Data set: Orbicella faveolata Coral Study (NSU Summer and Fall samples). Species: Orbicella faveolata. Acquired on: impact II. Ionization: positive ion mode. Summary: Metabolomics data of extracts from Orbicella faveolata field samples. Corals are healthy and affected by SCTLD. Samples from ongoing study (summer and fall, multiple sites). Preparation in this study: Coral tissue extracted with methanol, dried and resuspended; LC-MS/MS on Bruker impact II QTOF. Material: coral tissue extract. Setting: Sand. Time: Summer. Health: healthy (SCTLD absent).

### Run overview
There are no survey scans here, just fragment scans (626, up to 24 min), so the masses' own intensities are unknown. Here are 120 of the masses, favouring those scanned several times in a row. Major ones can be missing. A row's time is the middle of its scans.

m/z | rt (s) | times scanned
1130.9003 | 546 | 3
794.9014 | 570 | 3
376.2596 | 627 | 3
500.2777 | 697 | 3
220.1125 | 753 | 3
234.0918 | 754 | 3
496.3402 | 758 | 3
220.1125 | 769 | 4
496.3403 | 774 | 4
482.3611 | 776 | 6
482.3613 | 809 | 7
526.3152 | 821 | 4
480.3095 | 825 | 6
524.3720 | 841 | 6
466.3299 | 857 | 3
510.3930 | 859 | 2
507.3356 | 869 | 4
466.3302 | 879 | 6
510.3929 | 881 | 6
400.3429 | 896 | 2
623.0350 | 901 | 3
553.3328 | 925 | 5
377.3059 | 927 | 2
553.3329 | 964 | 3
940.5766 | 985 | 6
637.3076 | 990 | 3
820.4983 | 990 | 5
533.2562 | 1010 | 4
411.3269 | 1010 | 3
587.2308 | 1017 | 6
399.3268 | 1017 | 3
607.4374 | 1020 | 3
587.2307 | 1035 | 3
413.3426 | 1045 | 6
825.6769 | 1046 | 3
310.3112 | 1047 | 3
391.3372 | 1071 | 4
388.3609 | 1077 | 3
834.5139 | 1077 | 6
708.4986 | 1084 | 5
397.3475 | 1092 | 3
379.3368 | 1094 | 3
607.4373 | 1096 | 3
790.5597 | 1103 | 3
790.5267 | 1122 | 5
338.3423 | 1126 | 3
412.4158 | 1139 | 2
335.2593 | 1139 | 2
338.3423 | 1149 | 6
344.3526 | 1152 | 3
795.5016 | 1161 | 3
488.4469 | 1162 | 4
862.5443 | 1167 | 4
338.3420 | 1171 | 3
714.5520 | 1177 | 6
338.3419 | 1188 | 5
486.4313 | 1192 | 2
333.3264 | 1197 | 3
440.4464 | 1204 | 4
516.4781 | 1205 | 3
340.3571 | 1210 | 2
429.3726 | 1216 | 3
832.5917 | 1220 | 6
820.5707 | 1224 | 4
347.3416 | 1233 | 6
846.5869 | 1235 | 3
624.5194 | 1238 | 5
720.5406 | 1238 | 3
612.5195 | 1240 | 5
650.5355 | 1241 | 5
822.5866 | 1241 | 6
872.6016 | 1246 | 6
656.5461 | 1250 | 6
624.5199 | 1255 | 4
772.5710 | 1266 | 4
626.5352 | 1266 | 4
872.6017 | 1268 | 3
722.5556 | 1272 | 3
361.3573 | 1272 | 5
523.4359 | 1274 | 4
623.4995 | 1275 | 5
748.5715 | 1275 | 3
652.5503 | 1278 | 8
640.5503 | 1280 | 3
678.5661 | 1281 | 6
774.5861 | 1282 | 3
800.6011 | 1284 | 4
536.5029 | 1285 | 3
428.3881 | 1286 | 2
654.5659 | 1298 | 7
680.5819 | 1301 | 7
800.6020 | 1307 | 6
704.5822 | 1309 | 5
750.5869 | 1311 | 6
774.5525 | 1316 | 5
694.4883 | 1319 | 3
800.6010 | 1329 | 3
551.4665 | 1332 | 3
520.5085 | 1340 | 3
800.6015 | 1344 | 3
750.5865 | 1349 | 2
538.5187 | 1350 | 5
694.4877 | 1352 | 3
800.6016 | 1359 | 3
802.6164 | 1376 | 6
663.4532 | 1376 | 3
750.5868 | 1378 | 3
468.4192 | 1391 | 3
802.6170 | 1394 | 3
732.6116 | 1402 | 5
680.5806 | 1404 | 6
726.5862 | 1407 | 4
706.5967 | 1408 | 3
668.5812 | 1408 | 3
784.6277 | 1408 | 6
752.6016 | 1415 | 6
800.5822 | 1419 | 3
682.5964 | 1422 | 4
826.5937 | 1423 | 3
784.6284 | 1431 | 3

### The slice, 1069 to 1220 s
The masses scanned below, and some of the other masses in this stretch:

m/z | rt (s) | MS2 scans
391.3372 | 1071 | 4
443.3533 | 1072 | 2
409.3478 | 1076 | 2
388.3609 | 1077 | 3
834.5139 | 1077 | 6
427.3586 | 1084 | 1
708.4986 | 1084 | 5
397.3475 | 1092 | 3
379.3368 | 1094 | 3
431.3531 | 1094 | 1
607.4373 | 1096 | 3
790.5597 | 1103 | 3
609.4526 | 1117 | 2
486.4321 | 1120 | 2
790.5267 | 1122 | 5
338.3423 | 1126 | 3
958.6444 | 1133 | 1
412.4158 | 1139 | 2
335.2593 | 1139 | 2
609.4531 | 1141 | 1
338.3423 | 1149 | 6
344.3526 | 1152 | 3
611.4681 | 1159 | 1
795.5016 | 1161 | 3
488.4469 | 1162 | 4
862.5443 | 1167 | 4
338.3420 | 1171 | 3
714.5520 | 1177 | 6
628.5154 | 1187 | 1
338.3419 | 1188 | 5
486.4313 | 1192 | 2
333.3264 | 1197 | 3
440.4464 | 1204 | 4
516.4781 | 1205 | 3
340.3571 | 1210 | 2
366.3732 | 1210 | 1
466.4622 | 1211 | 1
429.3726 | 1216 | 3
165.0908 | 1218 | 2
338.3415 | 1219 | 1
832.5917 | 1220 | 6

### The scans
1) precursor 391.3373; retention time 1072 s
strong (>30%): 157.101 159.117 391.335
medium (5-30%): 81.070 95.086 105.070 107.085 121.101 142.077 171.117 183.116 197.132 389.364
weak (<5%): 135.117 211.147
Tentative formulas, best first: C29H43+ 0.85. If C29H43+: fragments: 197.132 C15H17+, 183.116 C14H15+, 171.117 C13H15+, 159.117 C12H15+, 157.101 C12H13+, 135.117 C10H15+, 121.101 C9H13+, 107.085 C8H11+, 105.070 C8H9+, 95.086 C7H11+, 81.070 C6H9+. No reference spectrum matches.

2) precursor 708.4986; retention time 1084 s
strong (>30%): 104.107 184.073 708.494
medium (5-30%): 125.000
A weak lead: LPC 32:6, C40H70NO7P, [M+H]+. Confidence 0.66.
Annotated peaks:
104.107 C5H14NO+
125.000 C2H6O4P+
184.073 C5H15NO4P+
708.494 C40H71NO7P+ precursor

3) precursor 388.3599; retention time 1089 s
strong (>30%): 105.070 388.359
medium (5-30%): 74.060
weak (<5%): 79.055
Ion C26H46NO+, likely [M+H]+ of C26H45NO; structure open. Confidence 0.72.
Annotated peaks:
74.060 C3H8NO+
79.055 C6H7+
105.070 C8H9+
388.359 C26H46NO+ precursor
Candidates for C26H45NO [M+H]+, with the chance of each:
0.17 N-(1-phenylethyl)octadecanamide, CCCCCCCCCCCCCCCCCC(=O)NC(C)c1ccccc1
0.83 something else

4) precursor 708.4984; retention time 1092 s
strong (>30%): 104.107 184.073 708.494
Probably LPC 32:6, C40H70NO7P, as [M+H]+. Confidence 0.80.
Annotated peaks:
104.107 C5H14NO+
184.073 C5H15NO4P+
708.494 C40H71NO7P+ precursor

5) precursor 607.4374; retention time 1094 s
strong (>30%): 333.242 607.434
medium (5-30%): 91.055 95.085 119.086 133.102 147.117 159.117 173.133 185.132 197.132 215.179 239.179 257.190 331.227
Tentative composition C39H59O5+.
Annotated peaks:
91.055 C7H7+
95.085 C7H11+
119.086 C9H11+
133.102 C10H13+
147.117 C11H15+
159.117 C12H15+
173.133 C13H17+
185.132 C14H17+
197.132 C15H17+
215.179 C16H23+
239.179 C18H23+
257.190 C18H25O+
331.227 C21H31O3+
333.242 C21H33O3+
607.434 C39H59O5+ precursor

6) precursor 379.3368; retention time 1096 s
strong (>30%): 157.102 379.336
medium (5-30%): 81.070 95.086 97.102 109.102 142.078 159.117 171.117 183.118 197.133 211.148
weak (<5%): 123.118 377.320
Tentative composition C28H43+. Confidence 0.77.
Annotated peaks:
81.070 C6H9+
95.086 C7H11+
97.102 C7H13+
109.102 C8H13+
123.118 C9H15+
157.102 C12H13+
159.117 C12H15+
171.117 C13H15+
183.118 C14H15+
197.133 C15H17+
211.148 C16H19+
379.336 C28H43+ precursor
Candidates, with the chance of each:
0.07 Cc1c2c(cc3c1CCC1(C)C3CCC1C(C)CCC(C)C(C)C)CC(O)CC2 as [M+H-H2O]+
0.06 Cc1c2c(cc3c1CCC1(C)C3CCC1C(C)CCC(C)C(C)C)CCC=C2 as [M+H]+
0.87 something else

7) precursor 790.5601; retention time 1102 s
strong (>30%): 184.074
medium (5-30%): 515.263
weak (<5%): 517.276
Probably PC 34:2;O2, C42H80NO10P, as [M+H]+. Confidence 0.81.
Annotated peaks:
184.074 C5H15NO4P+

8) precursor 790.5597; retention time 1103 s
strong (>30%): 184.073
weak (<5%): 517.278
Probably PC 34:2;O2, C42H80NO10P, as [M+H]+. Confidence 0.81.
Annotated peaks:
184.073 C5H15NO4P+

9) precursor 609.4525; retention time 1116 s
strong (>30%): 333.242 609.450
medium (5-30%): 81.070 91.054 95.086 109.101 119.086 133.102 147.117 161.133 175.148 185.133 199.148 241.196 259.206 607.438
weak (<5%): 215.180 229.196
Tentative composition C39H61O5+.
Annotated peaks:
81.070 C6H9+
91.054 C7H7+
95.086 C7H11+
109.101 C8H13+
119.086 C9H11+
133.102 C10H13+
147.117 C11H15+
161.133 C12H17+
175.148 C13H19+
185.133 C14H17+
199.148 C15H19+
215.180 C16H23+
229.196 C17H25+
241.196 C18H25+
259.206 C18H27O+
333.242 C21H33O3+
609.450 C39H61O5+ precursor

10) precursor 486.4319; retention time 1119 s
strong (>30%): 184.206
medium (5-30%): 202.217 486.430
Tentative composition C32H56NO2+. Confidence 0.52.
Annotated peaks:
184.206 C12H26N+
202.217 C12H28NO+
486.430 C32H56NO2+ precursor

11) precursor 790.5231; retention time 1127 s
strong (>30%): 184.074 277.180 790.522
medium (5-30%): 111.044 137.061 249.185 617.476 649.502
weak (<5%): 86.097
Tentative composition C41H77NO11P+. This scan alone may not settle the call. Confidence 0.72.
Annotated peaks:
86.097 C5H12N+
111.044 C6H7O2+
137.061 C8H9O2+
184.074 C5H15NO4P+
249.185 C16H25O2+
277.180 C17H25O3+
617.476 C38H65O6+
649.502 C39H69O7+
790.522 C41H77NO11P+ precursor

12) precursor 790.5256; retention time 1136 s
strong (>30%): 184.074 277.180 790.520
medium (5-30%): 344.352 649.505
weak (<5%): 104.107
Tentative composition C41H77NO11P+. This scan alone may not settle the call. Confidence 0.79.
Annotated peaks:
104.107 C5H14NO+
184.074 C5H15NO4P+
277.180 C17H25O3+
344.352 C21H46NO2+
649.505 C39H69O7+
790.520 C41H77NO11P+ precursor

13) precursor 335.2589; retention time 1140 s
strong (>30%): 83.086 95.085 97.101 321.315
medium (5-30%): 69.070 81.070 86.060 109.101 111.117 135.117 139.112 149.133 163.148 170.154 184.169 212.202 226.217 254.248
Composition C21H35O3+; not identified further. This scan alone may not settle the call. Confidence 0.98.
Annotated peaks:
69.070 C5H9+
81.070 C6H9+
83.086 C6H11+
95.085 C7H11+
97.101 C7H13+
109.101 C8H13+
111.117 C8H15+
135.117 C10H15+
139.112 C9H15O+
149.133 C11H17+
163.148 C12H19+
Candidates for C21H34O3 [M+H]+, with the chance of each:
0.06 3-[(Z)-hexadec-7-enyl]-4-methylfuran-2,5-dione, CCCCCCCCC=CCCCCCCC1=C(C)C(=O)OC1=O
0.05 CCCC(C)CC(C)CC(C)C=C(C)c1oc(=O)c(C)c(O)c1C
0.89 something else

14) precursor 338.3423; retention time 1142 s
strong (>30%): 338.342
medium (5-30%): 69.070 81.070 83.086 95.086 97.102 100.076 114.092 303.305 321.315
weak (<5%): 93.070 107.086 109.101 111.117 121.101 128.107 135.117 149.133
Ion C22H44NO+, likely [M+H]+ of C22H43NO; structure open. Confidence 0.96. Likely class: Fatty Acyls.
Annotated peaks:
69.070 C5H9+
81.070 C6H9+
83.086 C6H11+
93.070 C7H9+
95.086 C7H11+
97.102 C7H13+
100.076 C5H10NO+
107.086 C8H11+
109.101 C8H13+
111.117 C8H15+
114.092 C6H12NO+
121.101 C9H13+
128.107 C7H14NO+
135.117 C10H15+
149.133 C11H17+
303.305 C22H39+ loss of H2O + NH3
321.315 C22H41O+ loss of NH3
338.342 C22H44NO+ precursor

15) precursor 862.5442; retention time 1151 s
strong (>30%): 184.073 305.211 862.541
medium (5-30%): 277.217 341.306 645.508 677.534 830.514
Tentative composition C44H81NO13P+. Confidence 0.52.
Annotated peaks:
184.073 C5H15NO4P+
277.217 C18H29O2+
305.211 C19H29O3+
341.306 C21H41O3+
645.508 C40H69O6+
677.534 C41H73O7+
862.541 C44H81NO13P+ precursor
Candidates for C44H80NO13P [M+H]+, with the chance of each:
0.07 CCCCCCCCCCCCCCCCCC(=O)OCC(COP(=O)(O)OCC(N)C(=O)O)OC(=O)CCCCCCC1C(O)CC(=O)C1C=CC(O)CCCCC
0.05 CCCCCCCCCCCCCCCCCC(=O)OC(COC(=O)CCCCCCC1C(=O)CC(O)C1C=CC(O)CCCCC)COP(=O)(O)OCC(N)C(=O)O
0.88 something else

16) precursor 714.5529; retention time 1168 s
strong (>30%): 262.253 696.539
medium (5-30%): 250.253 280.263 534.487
A weak lead: HexCer 34:2;O3, C40H75NO9, [M+H]+. Confidence 0.59.
Annotated peaks:
250.253 C17H32N+
262.253 C18H32N+
280.263 C18H34NO+
534.487 C34H64NO3+
696.539 C40H74NO8+ loss of H2O

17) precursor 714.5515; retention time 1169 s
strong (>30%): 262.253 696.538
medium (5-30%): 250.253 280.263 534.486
A weak lead: HexCer 34:2;O3, C40H75NO9, [M+H]+. Confidence 0.60.
Annotated peaks:
250.253 C17H32N+
262.253 C18H32N+
280.263 C18H34NO+
534.486 C34H64NO3+
696.538 C40H74NO8+ loss of H2O

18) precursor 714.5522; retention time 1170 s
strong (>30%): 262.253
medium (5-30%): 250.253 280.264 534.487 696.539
A weak lead: HexCer 34:2;O3, C40H75NO9, [M+H]+. Confidence 0.60.
Annotated peaks:
250.253 C17H32N+
262.253 C18H32N+
280.264 C18H34NO+
534.487 C34H64NO3+
696.539 C40H74NO8+ loss of H2O

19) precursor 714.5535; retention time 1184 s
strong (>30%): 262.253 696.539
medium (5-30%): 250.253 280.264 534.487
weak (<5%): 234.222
A weak lead: HexCer 34:2;O3, C40H75NO9, [M+H]+. Confidence 0.59.
Annotated peaks:
234.222 C16H28N+
250.253 C17H32N+
262.253 C18H32N+
280.264 C18H34NO+
534.487 C34H64NO3+
696.539 C40H74NO8+ loss of H2O

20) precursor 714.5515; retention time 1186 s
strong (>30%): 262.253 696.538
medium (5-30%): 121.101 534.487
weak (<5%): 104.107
Probably HexCer 34:2;O3, C40H75NO9, as [M+H]+. Confidence 0.73.
Annotated peaks:
104.107 C5H14NO+
121.101 C9H13+
262.253 C18H32N+
534.487 C34H64NO3+
696.538 C40H74NO8+ loss of H2O

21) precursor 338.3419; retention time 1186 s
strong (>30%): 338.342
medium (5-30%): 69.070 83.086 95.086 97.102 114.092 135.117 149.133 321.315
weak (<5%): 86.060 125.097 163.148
A weak lead: FA 22:1 amide, C22H43NO, [M+H]+. Confidence 0.54.
Annotated peaks:
69.070 C5H9+
83.086 C6H11+
86.060 C4H8NO+
95.086 C7H11+
97.102 C7H13+
114.092 C6H12NO+
125.097 C8H13O+
135.117 C10H15+
149.133 C11H17+
163.148 C12H19+
321.315 C22H41O+ loss of NH3
338.342 C22H44NO+ precursor

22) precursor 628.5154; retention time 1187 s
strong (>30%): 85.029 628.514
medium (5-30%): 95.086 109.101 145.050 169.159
Fragments with one fitting formula: 109.101 C8H13+, 95.086 C7H11+, 85.029 C4H5O2+. No formula scored well. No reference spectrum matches.

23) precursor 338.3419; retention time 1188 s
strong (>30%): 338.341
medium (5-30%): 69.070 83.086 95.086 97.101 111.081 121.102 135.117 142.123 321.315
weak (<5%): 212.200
A weak lead: FA 22:1 amide, C22H43NO, [M+H]+. Confidence 0.53.
Annotated peaks:
69.070 C5H9+
83.086 C6H11+
95.086 C7H11+
97.101 C7H13+
111.081 C7H11O+
121.102 C9H13+
135.117 C10H15+
142.123 C8H16NO+
212.200 C13H26NO+
321.315 C22H41O+ loss of NH3
338.341 C22H44NO+ precursor

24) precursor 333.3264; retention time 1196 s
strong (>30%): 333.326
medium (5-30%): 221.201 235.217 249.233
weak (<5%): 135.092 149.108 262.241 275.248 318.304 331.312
Ion C22H41N2+, likely [M+H]+ of C22H40N2; structure open. This scan alone may not settle the call. Confidence 0.73.
Annotated peaks:
135.092 C8H11N2+
149.108 C9H13N2+
221.201 C14H25N2+
235.217 C15H27N2+ loss of C7H14
249.233 C16H29N2+ loss of C6H12
275.248 C18H31N2+ loss of C4H10
318.304 C21H38N2+•
333.326 C22H41N2+ precursor
Candidates for C22H40N2 [M+H]+, with the chance of each:
0.15 2,3-dimethyl-5,6-dioctylpyrazine, CCCCCCCCc1nc(C)c(C)nc1CCCCCCCC
0.10 2,5-dimethyl-3,6-dioctylpyrazine, CCCCCCCCc1nc(C)c(CCCCCCCC)nc1C
0.06 2,6-dimethyl-3,5-dioctylpyrazine, CCCCCCCCc1nc(CCCCCCCC)c(C)nc1C
0.04 2,5-dimethyl-4,6-dioctylpyrimidine, CCCCCCCCc1nc(C)nc(CCCCCCCC)c1C
0.65 something else

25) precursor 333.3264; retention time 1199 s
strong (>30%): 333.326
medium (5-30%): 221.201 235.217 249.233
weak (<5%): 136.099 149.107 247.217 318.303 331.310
Tentative composition C22H41N2+. This scan alone may not settle the call. Confidence 0.73.
Annotated peaks:
136.099 C8H12N2+•
149.107 C9H13N2+
221.201 C14H25N2+
235.217 C15H27N2+ loss of C7H14
247.217 C16H27N2+ loss of C6H14
249.233 C16H29N2+ loss of C6H12
318.303 C21H38N2+•
333.326 C22H41N2+ precursor
Candidates for C22H40N2 [M+H]+, with the chance of each:
0.13 2,3-dimethyl-5,6-dioctylpyrazine, CCCCCCCCc1nc(C)c(C)nc1CCCCCCCC
0.09 2,5-dimethyl-3,6-dioctylpyrazine, CCCCCCCCc1nc(C)c(CCCCCCCC)nc1C
0.06 2,6-dimethyl-3,5-dioctylpyrazine, CCCCCCCCc1nc(CCCCCCCC)c(C)nc1C
0.04 2,5-dimethyl-4,6-dioctylpyrimidine, CCCCCCCCc1nc(C)nc(CCCCCCCC)c1C
0.68 something else

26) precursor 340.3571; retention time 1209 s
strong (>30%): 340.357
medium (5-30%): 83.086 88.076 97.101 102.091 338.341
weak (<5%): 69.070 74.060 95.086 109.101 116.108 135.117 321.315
Composition C22H46NO+; not identified further. Confidence 1.00. Likely class: Fatty Acyls.
Annotated peaks:
69.070 C5H9+
74.060 C3H8NO+
83.086 C6H11+
88.076 C4H10NO+
95.086 C7H11+
97.101 C7H13+
102.091 C5H12NO+
109.101 C8H13+
116.108 C6H14NO+
135.117 C10H15+
340.357 C22H46NO+ precursor

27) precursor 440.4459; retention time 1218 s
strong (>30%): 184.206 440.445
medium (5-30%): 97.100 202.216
Tentative composition C28H58NO2+. Confidence 0.90. Likely class: Fatty Acyls.
Annotated peaks:
97.100 C7H13+
184.206 C12H26N+
202.216 C12H28NO+
440.445 C28H58NO2+ precursor

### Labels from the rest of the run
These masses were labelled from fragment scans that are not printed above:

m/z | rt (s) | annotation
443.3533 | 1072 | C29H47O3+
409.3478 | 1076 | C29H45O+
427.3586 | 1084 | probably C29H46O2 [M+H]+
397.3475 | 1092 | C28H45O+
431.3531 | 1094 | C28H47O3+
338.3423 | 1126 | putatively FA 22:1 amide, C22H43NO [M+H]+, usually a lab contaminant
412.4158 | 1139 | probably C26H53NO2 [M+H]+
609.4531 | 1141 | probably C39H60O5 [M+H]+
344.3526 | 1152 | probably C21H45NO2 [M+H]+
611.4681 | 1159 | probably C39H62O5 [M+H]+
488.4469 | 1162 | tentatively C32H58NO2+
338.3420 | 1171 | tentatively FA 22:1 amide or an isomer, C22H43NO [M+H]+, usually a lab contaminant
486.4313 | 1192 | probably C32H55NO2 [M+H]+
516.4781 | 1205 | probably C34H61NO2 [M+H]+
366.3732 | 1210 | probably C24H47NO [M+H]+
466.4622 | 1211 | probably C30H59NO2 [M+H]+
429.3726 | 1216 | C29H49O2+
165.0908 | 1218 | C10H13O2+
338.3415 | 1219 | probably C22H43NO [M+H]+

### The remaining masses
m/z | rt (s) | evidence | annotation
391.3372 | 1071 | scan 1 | not assigned
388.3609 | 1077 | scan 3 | probably C26H45NO [M+H]+
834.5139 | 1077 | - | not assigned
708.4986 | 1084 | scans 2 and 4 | likely LPC 32:6, C40H70NO7P [M+H]+
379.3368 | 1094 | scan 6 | tentatively C28H43+
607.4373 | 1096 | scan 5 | tentatively C39H59O5+
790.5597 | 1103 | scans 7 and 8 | likely PC 34:2;O2, C42H80NO10P [M+H]+
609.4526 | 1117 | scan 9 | tentatively C39H61O5+
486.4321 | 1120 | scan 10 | tentatively C32H56NO2+
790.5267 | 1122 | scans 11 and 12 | tentatively C41H77NO11P+
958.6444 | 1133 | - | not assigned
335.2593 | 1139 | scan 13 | probably C21H35O3+
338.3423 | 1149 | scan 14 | probably C22H43NO [M+H]+
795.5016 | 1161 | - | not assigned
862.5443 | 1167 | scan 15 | tentatively C44H81NO13P+
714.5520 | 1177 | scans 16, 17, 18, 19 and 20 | likely HexCer 34:2;O3, C40H75NO9 [M+H]+
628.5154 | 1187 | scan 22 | not assigned
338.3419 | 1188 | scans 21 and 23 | tentatively FA 22:1 amide, C22H43NO [M+H]+, usually a lab contaminant
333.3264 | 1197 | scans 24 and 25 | probably C22H40N2 [M+H]+
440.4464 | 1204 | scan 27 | tentatively C28H58NO2+
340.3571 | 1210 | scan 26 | C22H46NO+
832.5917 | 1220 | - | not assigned